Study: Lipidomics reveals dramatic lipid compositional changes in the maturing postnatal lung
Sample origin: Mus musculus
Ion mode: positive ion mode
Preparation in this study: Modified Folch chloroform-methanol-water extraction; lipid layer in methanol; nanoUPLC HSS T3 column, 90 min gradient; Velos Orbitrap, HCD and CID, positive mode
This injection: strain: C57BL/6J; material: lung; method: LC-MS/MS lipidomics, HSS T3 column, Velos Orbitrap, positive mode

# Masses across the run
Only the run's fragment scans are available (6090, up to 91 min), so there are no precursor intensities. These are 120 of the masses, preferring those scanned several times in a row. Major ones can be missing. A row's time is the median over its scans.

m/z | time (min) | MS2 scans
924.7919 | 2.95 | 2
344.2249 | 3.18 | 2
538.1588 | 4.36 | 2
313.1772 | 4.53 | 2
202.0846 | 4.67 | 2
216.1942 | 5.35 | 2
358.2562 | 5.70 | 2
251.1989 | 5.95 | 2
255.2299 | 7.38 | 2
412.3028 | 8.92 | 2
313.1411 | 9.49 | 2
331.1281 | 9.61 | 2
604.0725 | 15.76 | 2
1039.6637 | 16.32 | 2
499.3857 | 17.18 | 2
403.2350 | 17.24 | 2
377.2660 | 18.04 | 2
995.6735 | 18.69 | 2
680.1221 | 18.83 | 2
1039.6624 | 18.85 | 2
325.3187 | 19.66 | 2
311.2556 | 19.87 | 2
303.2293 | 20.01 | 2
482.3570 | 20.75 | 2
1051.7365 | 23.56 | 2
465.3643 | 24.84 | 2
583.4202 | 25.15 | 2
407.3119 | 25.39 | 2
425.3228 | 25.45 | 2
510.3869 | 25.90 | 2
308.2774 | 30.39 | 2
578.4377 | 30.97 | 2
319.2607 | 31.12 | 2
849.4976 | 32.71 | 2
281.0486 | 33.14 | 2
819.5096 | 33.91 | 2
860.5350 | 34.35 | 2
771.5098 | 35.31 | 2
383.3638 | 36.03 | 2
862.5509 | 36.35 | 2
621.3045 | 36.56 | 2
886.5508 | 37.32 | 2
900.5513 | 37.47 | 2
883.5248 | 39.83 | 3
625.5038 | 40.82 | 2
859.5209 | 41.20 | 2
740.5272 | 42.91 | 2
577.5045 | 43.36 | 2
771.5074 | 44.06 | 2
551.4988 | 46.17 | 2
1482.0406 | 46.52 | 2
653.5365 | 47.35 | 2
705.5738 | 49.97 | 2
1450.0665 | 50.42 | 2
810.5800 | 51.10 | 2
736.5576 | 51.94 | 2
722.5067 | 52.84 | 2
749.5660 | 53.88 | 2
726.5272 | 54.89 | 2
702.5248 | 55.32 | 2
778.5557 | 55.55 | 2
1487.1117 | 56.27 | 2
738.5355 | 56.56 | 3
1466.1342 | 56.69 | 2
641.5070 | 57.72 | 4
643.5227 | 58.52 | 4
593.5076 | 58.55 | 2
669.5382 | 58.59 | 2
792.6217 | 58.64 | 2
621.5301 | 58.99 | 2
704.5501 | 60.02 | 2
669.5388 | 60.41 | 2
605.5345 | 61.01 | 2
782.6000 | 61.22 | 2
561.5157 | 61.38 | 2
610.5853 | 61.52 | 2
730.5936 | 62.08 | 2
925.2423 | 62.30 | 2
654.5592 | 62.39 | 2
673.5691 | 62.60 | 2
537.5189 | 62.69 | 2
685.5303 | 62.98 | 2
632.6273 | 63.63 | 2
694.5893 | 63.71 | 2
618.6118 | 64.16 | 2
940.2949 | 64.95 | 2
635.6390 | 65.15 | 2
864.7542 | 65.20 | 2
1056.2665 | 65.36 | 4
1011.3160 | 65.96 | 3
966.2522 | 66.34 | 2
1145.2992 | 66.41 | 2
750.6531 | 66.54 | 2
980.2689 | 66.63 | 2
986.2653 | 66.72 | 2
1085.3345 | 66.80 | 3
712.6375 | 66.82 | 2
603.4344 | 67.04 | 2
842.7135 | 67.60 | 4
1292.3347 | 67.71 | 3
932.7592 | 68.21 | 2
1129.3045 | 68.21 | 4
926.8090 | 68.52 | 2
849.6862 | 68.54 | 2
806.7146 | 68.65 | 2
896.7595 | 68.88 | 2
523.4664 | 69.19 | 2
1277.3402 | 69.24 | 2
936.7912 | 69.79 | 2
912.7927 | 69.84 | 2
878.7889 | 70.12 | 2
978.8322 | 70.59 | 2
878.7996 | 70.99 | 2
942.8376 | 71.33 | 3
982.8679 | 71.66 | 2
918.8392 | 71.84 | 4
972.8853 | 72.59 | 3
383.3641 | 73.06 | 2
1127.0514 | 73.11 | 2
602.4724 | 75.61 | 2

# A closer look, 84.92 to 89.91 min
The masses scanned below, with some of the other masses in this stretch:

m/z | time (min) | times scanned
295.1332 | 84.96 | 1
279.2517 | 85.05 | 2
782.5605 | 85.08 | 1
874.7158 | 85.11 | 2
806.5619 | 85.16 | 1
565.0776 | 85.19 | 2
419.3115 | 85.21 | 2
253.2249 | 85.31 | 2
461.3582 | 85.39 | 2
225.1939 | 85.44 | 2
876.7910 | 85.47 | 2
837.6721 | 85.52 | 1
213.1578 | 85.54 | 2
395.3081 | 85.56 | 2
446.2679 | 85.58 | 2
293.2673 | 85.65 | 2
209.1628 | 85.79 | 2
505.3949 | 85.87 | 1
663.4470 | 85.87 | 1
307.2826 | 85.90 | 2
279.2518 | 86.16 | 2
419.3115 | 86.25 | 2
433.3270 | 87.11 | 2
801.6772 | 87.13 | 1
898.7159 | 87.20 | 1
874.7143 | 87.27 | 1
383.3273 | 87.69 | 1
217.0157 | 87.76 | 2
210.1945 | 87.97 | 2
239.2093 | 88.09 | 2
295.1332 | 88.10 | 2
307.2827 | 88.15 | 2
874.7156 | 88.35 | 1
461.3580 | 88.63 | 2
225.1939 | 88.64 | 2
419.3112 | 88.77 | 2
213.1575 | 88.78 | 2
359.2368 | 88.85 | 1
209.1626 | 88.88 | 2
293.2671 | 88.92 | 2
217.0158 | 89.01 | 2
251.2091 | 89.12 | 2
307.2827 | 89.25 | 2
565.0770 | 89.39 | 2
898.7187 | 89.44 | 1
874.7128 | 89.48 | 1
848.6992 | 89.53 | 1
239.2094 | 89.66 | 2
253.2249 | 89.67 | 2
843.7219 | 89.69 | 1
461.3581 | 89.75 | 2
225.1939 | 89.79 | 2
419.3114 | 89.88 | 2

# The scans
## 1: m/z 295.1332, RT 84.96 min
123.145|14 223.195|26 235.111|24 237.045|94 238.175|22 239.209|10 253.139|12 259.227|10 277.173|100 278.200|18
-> Reads as siloxane background ion. This scan alone may not settle the call. Estimated probability 0.93.

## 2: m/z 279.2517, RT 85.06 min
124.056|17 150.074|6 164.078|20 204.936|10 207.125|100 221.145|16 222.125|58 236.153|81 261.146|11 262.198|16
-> Ion formula probably C16H31N4+. This scan alone may not settle the call. Much of the strong signal is not assigned to this ion.

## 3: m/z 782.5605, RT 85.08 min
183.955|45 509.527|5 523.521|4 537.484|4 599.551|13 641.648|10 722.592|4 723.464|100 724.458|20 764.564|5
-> Ion formula probably C44H81NO8P+. This scan alone may not settle the call. Much of the strong signal is not assigned to this ion.

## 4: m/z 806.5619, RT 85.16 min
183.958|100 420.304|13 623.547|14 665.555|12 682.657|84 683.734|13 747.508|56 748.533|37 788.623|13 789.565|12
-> Ion formula probably C46H81NO8P+. Much of the strong signal is not assigned to this ion.

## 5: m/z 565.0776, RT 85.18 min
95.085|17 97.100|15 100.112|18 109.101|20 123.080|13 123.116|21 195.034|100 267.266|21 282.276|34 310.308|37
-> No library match. No formula scored well. Low-mass fragments fit 123.116 C9H15+, 123.080 C8H11O+, 109.101 C8H13+, 100.112 C6H14N+, 97.100 C7H13+, 95.085 C7H11+.

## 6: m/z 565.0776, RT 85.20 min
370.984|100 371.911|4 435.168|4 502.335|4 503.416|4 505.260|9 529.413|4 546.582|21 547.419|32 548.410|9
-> Ion formula probably C16H27N2O16P2+.

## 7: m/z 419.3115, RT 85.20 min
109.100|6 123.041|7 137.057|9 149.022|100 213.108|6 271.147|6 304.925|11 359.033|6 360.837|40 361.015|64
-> [M+H]+ of C26H42O4; a weak lead is Diisononyl phthalate, CC(C)CCCCCCOC(=O)c1ccccc1C(=O)OCCCCCCC(C)C or something close to it.

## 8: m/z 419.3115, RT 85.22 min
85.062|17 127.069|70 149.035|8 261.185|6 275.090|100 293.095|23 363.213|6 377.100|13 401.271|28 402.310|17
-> Ion formula probably C26H43O4+. This scan alone may not settle the call. Much of the strong signal is not assigned to this ion.

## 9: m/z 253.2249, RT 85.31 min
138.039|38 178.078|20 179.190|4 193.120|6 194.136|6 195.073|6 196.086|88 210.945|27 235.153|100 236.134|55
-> Ion formula C15H29N2O+; adduct and structure open. This scan alone may not settle the call. Much of the strong signal is not assigned to this ion.

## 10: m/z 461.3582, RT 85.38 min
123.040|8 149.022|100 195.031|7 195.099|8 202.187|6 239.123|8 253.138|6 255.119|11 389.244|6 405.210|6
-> Likely formula C29H48O4 ([M+H]+, ion C29H49O4+). Estimated probability 0.77.
Candidates for C29H48O4 [M+H]+, with the chance of each:
- 1-O-decyl 2-O-undecyl benzene-1,2-dicarboxylate, CCCCCCCCCCCOC(=O)c1ccccc1C(=O)OCCCCCCCCCC (20%)
- 2-henicosoxycarbonylbenzoic acid, CCCCCCCCCCCCCCCCCCCCCOC(=O)c1ccccc1C(=O)O (7%)
- not listed (73%)
Fragment ions:
- 195.099 C11H15O3+
- 149.022 C8H5O3+

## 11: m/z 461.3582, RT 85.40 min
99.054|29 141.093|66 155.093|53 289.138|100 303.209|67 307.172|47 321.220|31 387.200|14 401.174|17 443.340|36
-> Ion formula probably C29H49O4+. This scan alone may not settle the call. Much of the strong signal is not assigned to this ion.

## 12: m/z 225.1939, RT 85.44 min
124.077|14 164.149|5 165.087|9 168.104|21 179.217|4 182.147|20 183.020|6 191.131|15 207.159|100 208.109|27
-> Ion formula C13H25N2O+; adduct and structure open. This scan alone may not settle the call. Much of the strong signal is not assigned to this ion.

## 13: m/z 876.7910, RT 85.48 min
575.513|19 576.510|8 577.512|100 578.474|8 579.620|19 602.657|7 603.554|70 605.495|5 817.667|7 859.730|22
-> Ion formula C55H106NO6+; adduct and structure open. This scan alone may not settle the call. Much of the strong signal is not assigned to this ion.

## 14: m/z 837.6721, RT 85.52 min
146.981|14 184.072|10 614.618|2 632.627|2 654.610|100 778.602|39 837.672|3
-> Probably SM 42:1;O2, C47H95N2O6P, as [M+Na]+. Estimated probability 0.82.
Fragment ions:
- 837.672 C47H95N2NaO6P+ precursor
- 778.602 C44H86NNaO6P+
- 654.610 C42H81NNaO2+
- 146.981 C2H5NaO4P+

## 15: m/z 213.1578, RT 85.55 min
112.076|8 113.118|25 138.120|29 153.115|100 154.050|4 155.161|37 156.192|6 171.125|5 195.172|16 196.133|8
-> Ion formula probably C11H21N2O2+.

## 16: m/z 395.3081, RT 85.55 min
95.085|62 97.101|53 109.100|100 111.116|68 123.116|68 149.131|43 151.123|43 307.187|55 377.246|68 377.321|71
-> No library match. No formula scored well. Low-mass fragments fit 151.123 C9H15N2+, 149.131 C11H17+, 123.116 C9H15+, 111.116 C8H15+, 109.100 C8H13+, 97.101 C7H13+, 95.085 C7H11+.

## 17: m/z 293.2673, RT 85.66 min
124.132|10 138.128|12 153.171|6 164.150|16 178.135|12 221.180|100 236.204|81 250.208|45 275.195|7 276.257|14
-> Ion formula C17H33N4+; adduct and structure open. This scan alone may not settle the call. Much of the strong signal is not assigned to this ion.

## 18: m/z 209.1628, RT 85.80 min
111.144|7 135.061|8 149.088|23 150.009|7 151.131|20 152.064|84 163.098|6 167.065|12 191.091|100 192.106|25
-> Ion formula C12H21N2O+; adduct and structure open. This scan alone may not settle the call. Much of the strong signal is not assigned to this ion.

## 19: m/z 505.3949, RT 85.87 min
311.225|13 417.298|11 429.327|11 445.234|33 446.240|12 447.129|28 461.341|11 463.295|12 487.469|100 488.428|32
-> Ion formula probably C30H53N2O4+. This scan alone may not settle the call. Much of the strong signal is not assigned to this ion.

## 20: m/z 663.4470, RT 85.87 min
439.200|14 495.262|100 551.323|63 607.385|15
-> [M+H]+ of C42H63O4P; probably Tris(2,4-di-tert-butylphenyl)phosphate, CC(C)(C)c1ccc(OP(=O)(Oc2ccc(C(C)(C)C)cc2C(C)(C)C)Oc2ccc(C(C)(C)C)cc2C(C)(C)C)c(C(C)(C)C)c1 or a near isomer. Estimated probability 0.75. Likely class: Organic phosphoric acids and derivatives.
Candidates for C42H63O4P [M+H]+, with the chance of each:
- Tris(2,4-di-tert-butylphenyl)phosphate, CC(C)(C)c1ccc(OP(=O)(Oc2ccc(C(C)(C)C)cc2C(C)(C)C)Oc2ccc(C(C)(C)C)cc2C(C)(C)C)c(C(C)(C)C)c1 (40%)
- tris(3,5-ditert-butylphenyl) phosphate, CC(C)(C)c1cc(OP(=O)(Oc2cc(C(C)(C)C)cc(C(C)(C)C)c2)Oc2cc(C(C)(C)C)cc(C(C)(C)C)c2)cc(C(C)(C)C)c1 (4%)
- not listed (56%)
Fragment ions:
- 607.385 C38H56O4P+
- 551.323 C34H48O4P+
- 495.262 C30H40O4P+
- 439.200 C26H32O4P+

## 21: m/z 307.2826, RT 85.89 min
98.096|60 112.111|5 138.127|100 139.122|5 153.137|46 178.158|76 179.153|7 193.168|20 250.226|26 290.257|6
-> Likely formula C18H34N4 ([M+H]+, ion C18H35N4+). Estimated probability 0.99.
Candidates for C18H34N4 [M+H]+, with the chance of each:
- CC1(C)CC(=NN=C2CC(C)(C)NC(C)(C)C2)CC(C)(C)N1 (22%)
- CCC1CC(=NN=C2CC(C)(C)NC(C)(C)C2)CC(C)(C)N1 (9%)
- not listed (69%)
Fragment ions:
- 290.257 C18H32N3+
- 250.226 C15H28N3+
- 193.168 C12H21N2+
- 179.153 C11H19N2+
- 178.158 C12H20N+
- 153.137 C9H17N2+
- 139.122 C8H15N2+
- 138.127 C9H16N+
- 112.111 C7H14N+
- 98.096 C6H12N+

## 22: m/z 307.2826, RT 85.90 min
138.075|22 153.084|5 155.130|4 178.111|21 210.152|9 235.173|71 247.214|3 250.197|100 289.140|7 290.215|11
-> Ion formula C18H35N4+; adduct and structure open. This scan alone may not settle the call. Much of the strong signal is not assigned to this ion.

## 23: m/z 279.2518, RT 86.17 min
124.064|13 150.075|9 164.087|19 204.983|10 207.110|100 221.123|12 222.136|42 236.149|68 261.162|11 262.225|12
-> Ion formula probably C16H31N4+. This scan alone may not settle the call. Much of the strong signal is not assigned to this ion.

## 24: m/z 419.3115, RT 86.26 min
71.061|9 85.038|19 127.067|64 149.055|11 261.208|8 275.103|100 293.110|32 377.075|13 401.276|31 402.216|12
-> Ion formula probably C26H43O4+. This scan alone may not settle the call. Much of the strong signal is not assigned to this ion.

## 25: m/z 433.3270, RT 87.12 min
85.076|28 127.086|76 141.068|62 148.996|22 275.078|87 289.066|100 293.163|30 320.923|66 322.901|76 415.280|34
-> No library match. No formula scored well. Low-mass fragments fit 127.086 C6H11N2O+, 85.076 C4H9N2+.

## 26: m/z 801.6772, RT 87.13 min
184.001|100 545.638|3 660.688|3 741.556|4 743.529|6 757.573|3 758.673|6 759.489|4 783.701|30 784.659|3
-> Ion formula probably C46H94N2O6P+.

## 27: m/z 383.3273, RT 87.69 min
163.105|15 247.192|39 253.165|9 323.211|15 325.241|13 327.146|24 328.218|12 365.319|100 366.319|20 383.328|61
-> Likely formula C27H42O ([M+H]+, ion C27H43O+).

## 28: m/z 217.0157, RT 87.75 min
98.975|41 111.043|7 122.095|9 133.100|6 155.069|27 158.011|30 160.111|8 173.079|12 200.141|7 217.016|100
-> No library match. No formula scored well. Low-mass fragments fit 111.043 C6H7O2+.

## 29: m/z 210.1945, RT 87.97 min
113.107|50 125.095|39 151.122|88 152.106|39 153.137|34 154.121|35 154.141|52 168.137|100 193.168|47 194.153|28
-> Ion formula C12H24N3+; adduct and structure open. This scan alone may not settle the call. Much of the strong signal is not assigned to this ion.

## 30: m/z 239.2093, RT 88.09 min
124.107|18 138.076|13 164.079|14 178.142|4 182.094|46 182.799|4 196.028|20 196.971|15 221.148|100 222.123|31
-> Ion formula C14H27N2O+; adduct and structure open. This scan alone may not settle the call. Much of the strong signal is not assigned to this ion.

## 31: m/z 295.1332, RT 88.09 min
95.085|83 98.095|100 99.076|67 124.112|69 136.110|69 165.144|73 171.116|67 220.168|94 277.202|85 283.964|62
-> Reads as siloxane background ion. This scan alone may not settle the call. Estimated probability 0.93.

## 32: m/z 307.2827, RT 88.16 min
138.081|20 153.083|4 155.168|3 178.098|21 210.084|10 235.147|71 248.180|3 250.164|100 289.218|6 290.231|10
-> Ion formula C18H35N4+; adduct and structure open. This scan alone may not settle the call. Much of the strong signal is not assigned to this ion.

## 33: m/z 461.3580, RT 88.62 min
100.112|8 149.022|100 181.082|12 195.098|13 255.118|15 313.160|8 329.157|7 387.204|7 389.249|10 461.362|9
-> Likely formula C29H48O4 ([M+H]+, ion C29H49O4+). Estimated probability 0.78.
Candidates for C29H48O4 [M+H]+, with the chance of each:
- 1-O-decyl 2-O-undecyl benzene-1,2-dicarboxylate, CCCCCCCCCCCOC(=O)c1ccccc1C(=O)OCCCCCCCCCC (20%)
- 2-henicosoxycarbonylbenzoic acid, CCCCCCCCCCCCCCCCCCCCCOC(=O)c1ccccc1C(=O)O (7%)
- not listed (73%)
Fragment ions:
- 461.362 C29H49O4+ precursor
- 149.022 C8H5O3+

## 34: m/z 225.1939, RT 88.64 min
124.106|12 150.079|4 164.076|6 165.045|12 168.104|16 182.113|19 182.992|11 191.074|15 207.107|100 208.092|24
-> Ion formula C13H25N2O+; adduct and structure open. This scan alone may not settle the call. Much of the strong signal is not assigned to this ion.

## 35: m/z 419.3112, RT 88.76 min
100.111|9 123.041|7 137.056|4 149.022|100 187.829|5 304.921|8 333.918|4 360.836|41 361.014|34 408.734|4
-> [M+H]+ of C26H42O4; a weak lead is Diisononyl phthalate, CC(C)CCCCCCOC(=O)c1ccccc1C(=O)OCCCCCCC(C)C or something close to it. Estimated probability 0.54.
Candidates for C26H42O4 [M+H]+, with the chance of each:
- Diisononyl phthalate, CC(C)CCCCCCOC(=O)c1ccccc1C(=O)OCCCCCCC(C)C (24%)
- not listed (76%)
Fragment ions:
- 149.022 C8H5O3+

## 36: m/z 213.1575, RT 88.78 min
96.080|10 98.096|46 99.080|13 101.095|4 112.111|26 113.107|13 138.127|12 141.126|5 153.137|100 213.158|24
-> Likely formula C11H20N2O2 ([M+H]+, ion C11H21N2O2+). Estimated probability 0.90.
Fragment ions:
- 213.158 C11H21N2O2+ precursor
- 153.137 C9H17N2+
- 141.126 C9H17O+
- 138.127 C9H16N+
- 113.107 C6H13N2+
- 112.111 C7H14N+
- 101.095 C6H13O+
- 99.080 C6H11O+
- 98.096 C6H12N+
- 96.080 C6H10N+

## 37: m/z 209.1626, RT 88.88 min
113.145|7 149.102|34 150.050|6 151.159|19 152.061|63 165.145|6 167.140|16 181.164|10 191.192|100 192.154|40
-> Ion formula C12H21N2O+; adduct and structure open. This scan alone may not settle the call. Much of the strong signal is not assigned to this ion.

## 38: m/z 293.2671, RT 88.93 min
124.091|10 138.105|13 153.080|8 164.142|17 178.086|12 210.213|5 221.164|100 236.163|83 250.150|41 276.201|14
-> Ion formula C17H33N4+; adduct and structure open. This scan alone may not settle the call. Much of the strong signal is not assigned to this ion.

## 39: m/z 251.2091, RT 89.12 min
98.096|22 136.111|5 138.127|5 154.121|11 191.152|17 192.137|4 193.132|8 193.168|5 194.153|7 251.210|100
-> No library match. Formula candidates: C15H27N2O+ 0.89. Top candidate: [M+H]+ of C15H26N2O. If C15H27N2O+: assigned product ions: 194.153 C12H20NO+, 193.168 C12H21N2+, 193.132 C11H17N2O+, 192.137 C12H18NO+, 191.152 C12H19N2+, 154.121 C9H16NO+, 138.127 C9H16N+, 136.111 C9H14N+, 98.096 C6H12N+. Mass differences fit C3H9N to 192.137.

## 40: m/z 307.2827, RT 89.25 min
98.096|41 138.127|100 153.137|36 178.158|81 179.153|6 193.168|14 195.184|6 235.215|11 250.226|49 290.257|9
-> Likely formula C18H34N4 ([M+H]+, ion C18H35N4+). Estimated probability 0.99.
Candidates for C18H34N4 [M+H]+, with the chance of each:
- CC1(C)CC(=NN=C2CC(C)(C)NC(C)(C)C2)CC(C)(C)N1 (22%)
- CCC1CC(=NN=C2CC(C)(C)NC(C)(C)C2)CC(C)(C)N1 (9%)
- not listed (69%)
Fragment ions:
- 290.257 C18H32N3+
- 250.226 C15H28N3+
- 235.215 C15H27N2+
- 195.184 C12H23N2+
- 193.168 C12H21N2+
- 179.153 C11H19N2+
- 178.158 C12H20N+
- 153.137 C9H17N2+
- 138.127 C9H16N+
- 98.096 C6H12N+

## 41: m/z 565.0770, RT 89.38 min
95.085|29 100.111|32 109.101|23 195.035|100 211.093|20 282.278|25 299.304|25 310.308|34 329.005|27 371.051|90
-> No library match. No formula scored well. Low-mass fragments fit 109.101 C8H13+, 100.111 C6H14N+, 95.085 C7H11+.

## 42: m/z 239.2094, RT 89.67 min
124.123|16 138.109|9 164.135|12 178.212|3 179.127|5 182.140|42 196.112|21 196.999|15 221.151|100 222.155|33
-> Ion formula C14H27N2O+; adduct and structure open. This scan alone may not settle the call. Much of the strong signal is not assigned to this ion.

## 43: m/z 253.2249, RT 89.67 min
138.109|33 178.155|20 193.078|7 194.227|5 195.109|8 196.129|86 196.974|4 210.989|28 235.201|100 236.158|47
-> Ion formula C15H29N2O+; adduct and structure open. This scan alone may not settle the call. Much of the strong signal is not assigned to this ion.

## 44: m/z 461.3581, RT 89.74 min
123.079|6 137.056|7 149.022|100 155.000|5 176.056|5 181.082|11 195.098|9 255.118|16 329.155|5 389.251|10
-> Likely formula C29H48O4 ([M+H]+, ion C29H49O4+). Estimated probability 0.78.
Candidates for C29H48O4 [M+H]+, with the chance of each:
- 1-O-decyl 2-O-undecyl benzene-1,2-dicarboxylate, CCCCCCCCCCCOC(=O)c1ccccc1C(=O)OCCCCCCCCCC (20%)
- 2-henicosoxycarbonylbenzoic acid, CCCCCCCCCCCCCCCCCCCCCOC(=O)c1ccccc1C(=O)O (7%)
- not listed (73%)
Fragment ions:
- 149.022 C8H5O3+
- 123.079 C8H11O+

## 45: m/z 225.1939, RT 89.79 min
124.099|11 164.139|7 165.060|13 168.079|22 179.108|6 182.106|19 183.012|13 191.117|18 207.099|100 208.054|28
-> Ion formula C13H25N2O+; adduct and structure open. This scan alone may not settle the call. Much of the strong signal is not assigned to this ion.

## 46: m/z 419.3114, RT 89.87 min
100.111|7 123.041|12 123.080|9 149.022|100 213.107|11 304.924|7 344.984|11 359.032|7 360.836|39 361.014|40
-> [M+H]+ of C26H42O4; a weak lead is Diisononyl phthalate, CC(C)CCCCCCOC(=O)c1ccccc1C(=O)OCCCCCCC(C)C or something close to it.

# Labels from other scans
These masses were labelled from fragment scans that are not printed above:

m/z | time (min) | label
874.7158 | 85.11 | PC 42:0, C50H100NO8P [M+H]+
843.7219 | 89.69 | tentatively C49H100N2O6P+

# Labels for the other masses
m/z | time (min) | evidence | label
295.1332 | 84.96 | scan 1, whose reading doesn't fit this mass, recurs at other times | not assigned (perhaps background, or a peak's tail)
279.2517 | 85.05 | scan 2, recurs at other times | tentatively C16H31N4+ (the spectrum may be mixed) (perhaps background, or a peak's tail)
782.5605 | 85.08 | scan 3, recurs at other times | tentatively C44H81NO8P+ (the spectrum may be mixed) (perhaps background, or a peak's tail)
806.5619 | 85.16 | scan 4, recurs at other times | tentatively C46H81NO8P+ (the spectrum may be mixed) (perhaps background, or a peak's tail)
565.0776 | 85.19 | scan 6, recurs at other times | tentatively C16H27N2O16P2+ (perhaps background, or a peak's tail)
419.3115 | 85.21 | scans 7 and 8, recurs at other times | tentatively Diisononyl phthalate or an isomer, C26H42O4 [M+H]+, usually a lab contaminant (perhaps background, or a peak's tail)
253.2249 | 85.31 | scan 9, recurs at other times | probably C15H29N2O+ (the spectrum may be mixed) (perhaps background, or a peak's tail)
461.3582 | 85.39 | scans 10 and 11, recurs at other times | probably C29H48O4 [M+H]+ (perhaps background, or a peak's tail)
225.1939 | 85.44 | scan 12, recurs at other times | probably C13H25N2O+ (the spectrum may be mixed) (perhaps background, or a peak's tail)
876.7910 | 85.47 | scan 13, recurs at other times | probably C55H106NO6+ (the spectrum may be mixed) (perhaps background, or a peak's tail)
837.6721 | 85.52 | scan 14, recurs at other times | likely SM 42:1;O2, C47H95N2O6P [M+Na]+ (perhaps background, or a peak's tail)
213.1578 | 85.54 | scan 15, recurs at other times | tentatively C11H21N2O2+ (perhaps background, or a peak's tail)
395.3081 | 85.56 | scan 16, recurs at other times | not assigned (perhaps background, or a peak's tail)
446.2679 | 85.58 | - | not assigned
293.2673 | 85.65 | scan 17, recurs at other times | probably C17H33N4+ (the spectrum may be mixed) (perhaps background, or a peak's tail)
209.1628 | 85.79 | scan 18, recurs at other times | probably C12H21N2O+ (the spectrum may be mixed) (perhaps background, or a peak's tail)
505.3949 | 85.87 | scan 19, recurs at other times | tentatively C30H53N2O4+ (the spectrum may be mixed) (perhaps background, or a peak's tail)
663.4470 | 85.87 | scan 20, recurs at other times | likely Tris(2,4-di-tert-butylphenyl)phosphate or an isomer, C42H63O4P [M+H]+, usually a lab contaminant (perhaps background, or a peak's tail)
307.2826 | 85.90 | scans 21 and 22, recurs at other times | probably C18H34N4 [M+H]+ (perhaps background, or a peak's tail)
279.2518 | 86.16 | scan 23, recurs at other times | tentatively C16H31N4+ (the spectrum may be mixed) (perhaps background, or a peak's tail)
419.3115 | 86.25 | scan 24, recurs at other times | tentatively C26H43O4+ (the spectrum may be mixed) (perhaps background, or a peak's tail)
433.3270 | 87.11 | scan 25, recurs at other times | not assigned (perhaps background, or a peak's tail)
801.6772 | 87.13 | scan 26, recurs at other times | tentatively C46H94N2O6P+ (perhaps background, or a peak's tail)
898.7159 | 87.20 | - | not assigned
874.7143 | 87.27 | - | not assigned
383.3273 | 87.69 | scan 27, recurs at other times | probably C27H42O [M+H]+ (perhaps background, or a peak's tail)
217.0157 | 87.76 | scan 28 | not assigned
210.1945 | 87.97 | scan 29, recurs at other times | probably C12H24N3+ (the spectrum may be mixed) (perhaps background, or a peak's tail)
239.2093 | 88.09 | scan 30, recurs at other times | probably C14H27N2O+ (the spectrum may be mixed) (perhaps background, or a peak's tail)
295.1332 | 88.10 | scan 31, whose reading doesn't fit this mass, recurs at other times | not assigned (perhaps background, or a peak's tail)
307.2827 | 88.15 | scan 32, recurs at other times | probably C18H35N4+ (the spectrum may be mixed) (perhaps background, or a peak's tail)
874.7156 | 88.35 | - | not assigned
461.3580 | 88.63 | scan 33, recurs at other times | probably C29H48O4 [M+H]+ (perhaps background, or a peak's tail)
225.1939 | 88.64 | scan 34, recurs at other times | probably C13H25N2O+ (the spectrum may be mixed) (perhaps background, or a peak's tail)
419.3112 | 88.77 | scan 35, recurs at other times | tentatively Diisononyl phthalate or an isomer, C26H42O4 [M+H]+, usually a lab contaminant (perhaps background, or a peak's tail)
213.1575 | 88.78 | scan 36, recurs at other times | probably C11H20N2O2 [M+H]+ (perhaps background, or a peak's tail)
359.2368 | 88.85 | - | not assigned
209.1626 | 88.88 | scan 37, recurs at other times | probably C12H21N2O+ (the spectrum may be mixed) (perhaps background, or a peak's tail)
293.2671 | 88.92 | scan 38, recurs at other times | probably C17H33N4+ (the spectrum may be mixed) (perhaps background, or a peak's tail)
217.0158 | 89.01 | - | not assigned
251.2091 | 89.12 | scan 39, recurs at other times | not assigned (perhaps background, or a peak's tail)
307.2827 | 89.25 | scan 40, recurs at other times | probably C18H34N4 [M+H]+ (perhaps background, or a peak's tail)
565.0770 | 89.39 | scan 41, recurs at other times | not assigned (perhaps background, or a peak's tail)
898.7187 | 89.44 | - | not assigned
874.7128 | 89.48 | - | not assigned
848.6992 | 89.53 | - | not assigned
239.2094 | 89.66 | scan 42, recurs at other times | probably C14H27N2O+ (the spectrum may be mixed) (perhaps background, or a peak's tail)
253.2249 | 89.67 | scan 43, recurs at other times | probably C15H29N2O+ (the spectrum may be mixed) (perhaps background, or a peak's tail)
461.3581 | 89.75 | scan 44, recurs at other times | probably C29H48O4 [M+H]+ (perhaps background, or a peak's tail)
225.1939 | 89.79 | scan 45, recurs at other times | probably C13H25N2O+ (the spectrum may be mixed) (perhaps background, or a peak's tail)
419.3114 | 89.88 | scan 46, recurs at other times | tentatively Diisononyl phthalate or an isomer, C26H42O4 [M+H]+, usually a lab contaminant (perhaps background, or a peak's tail)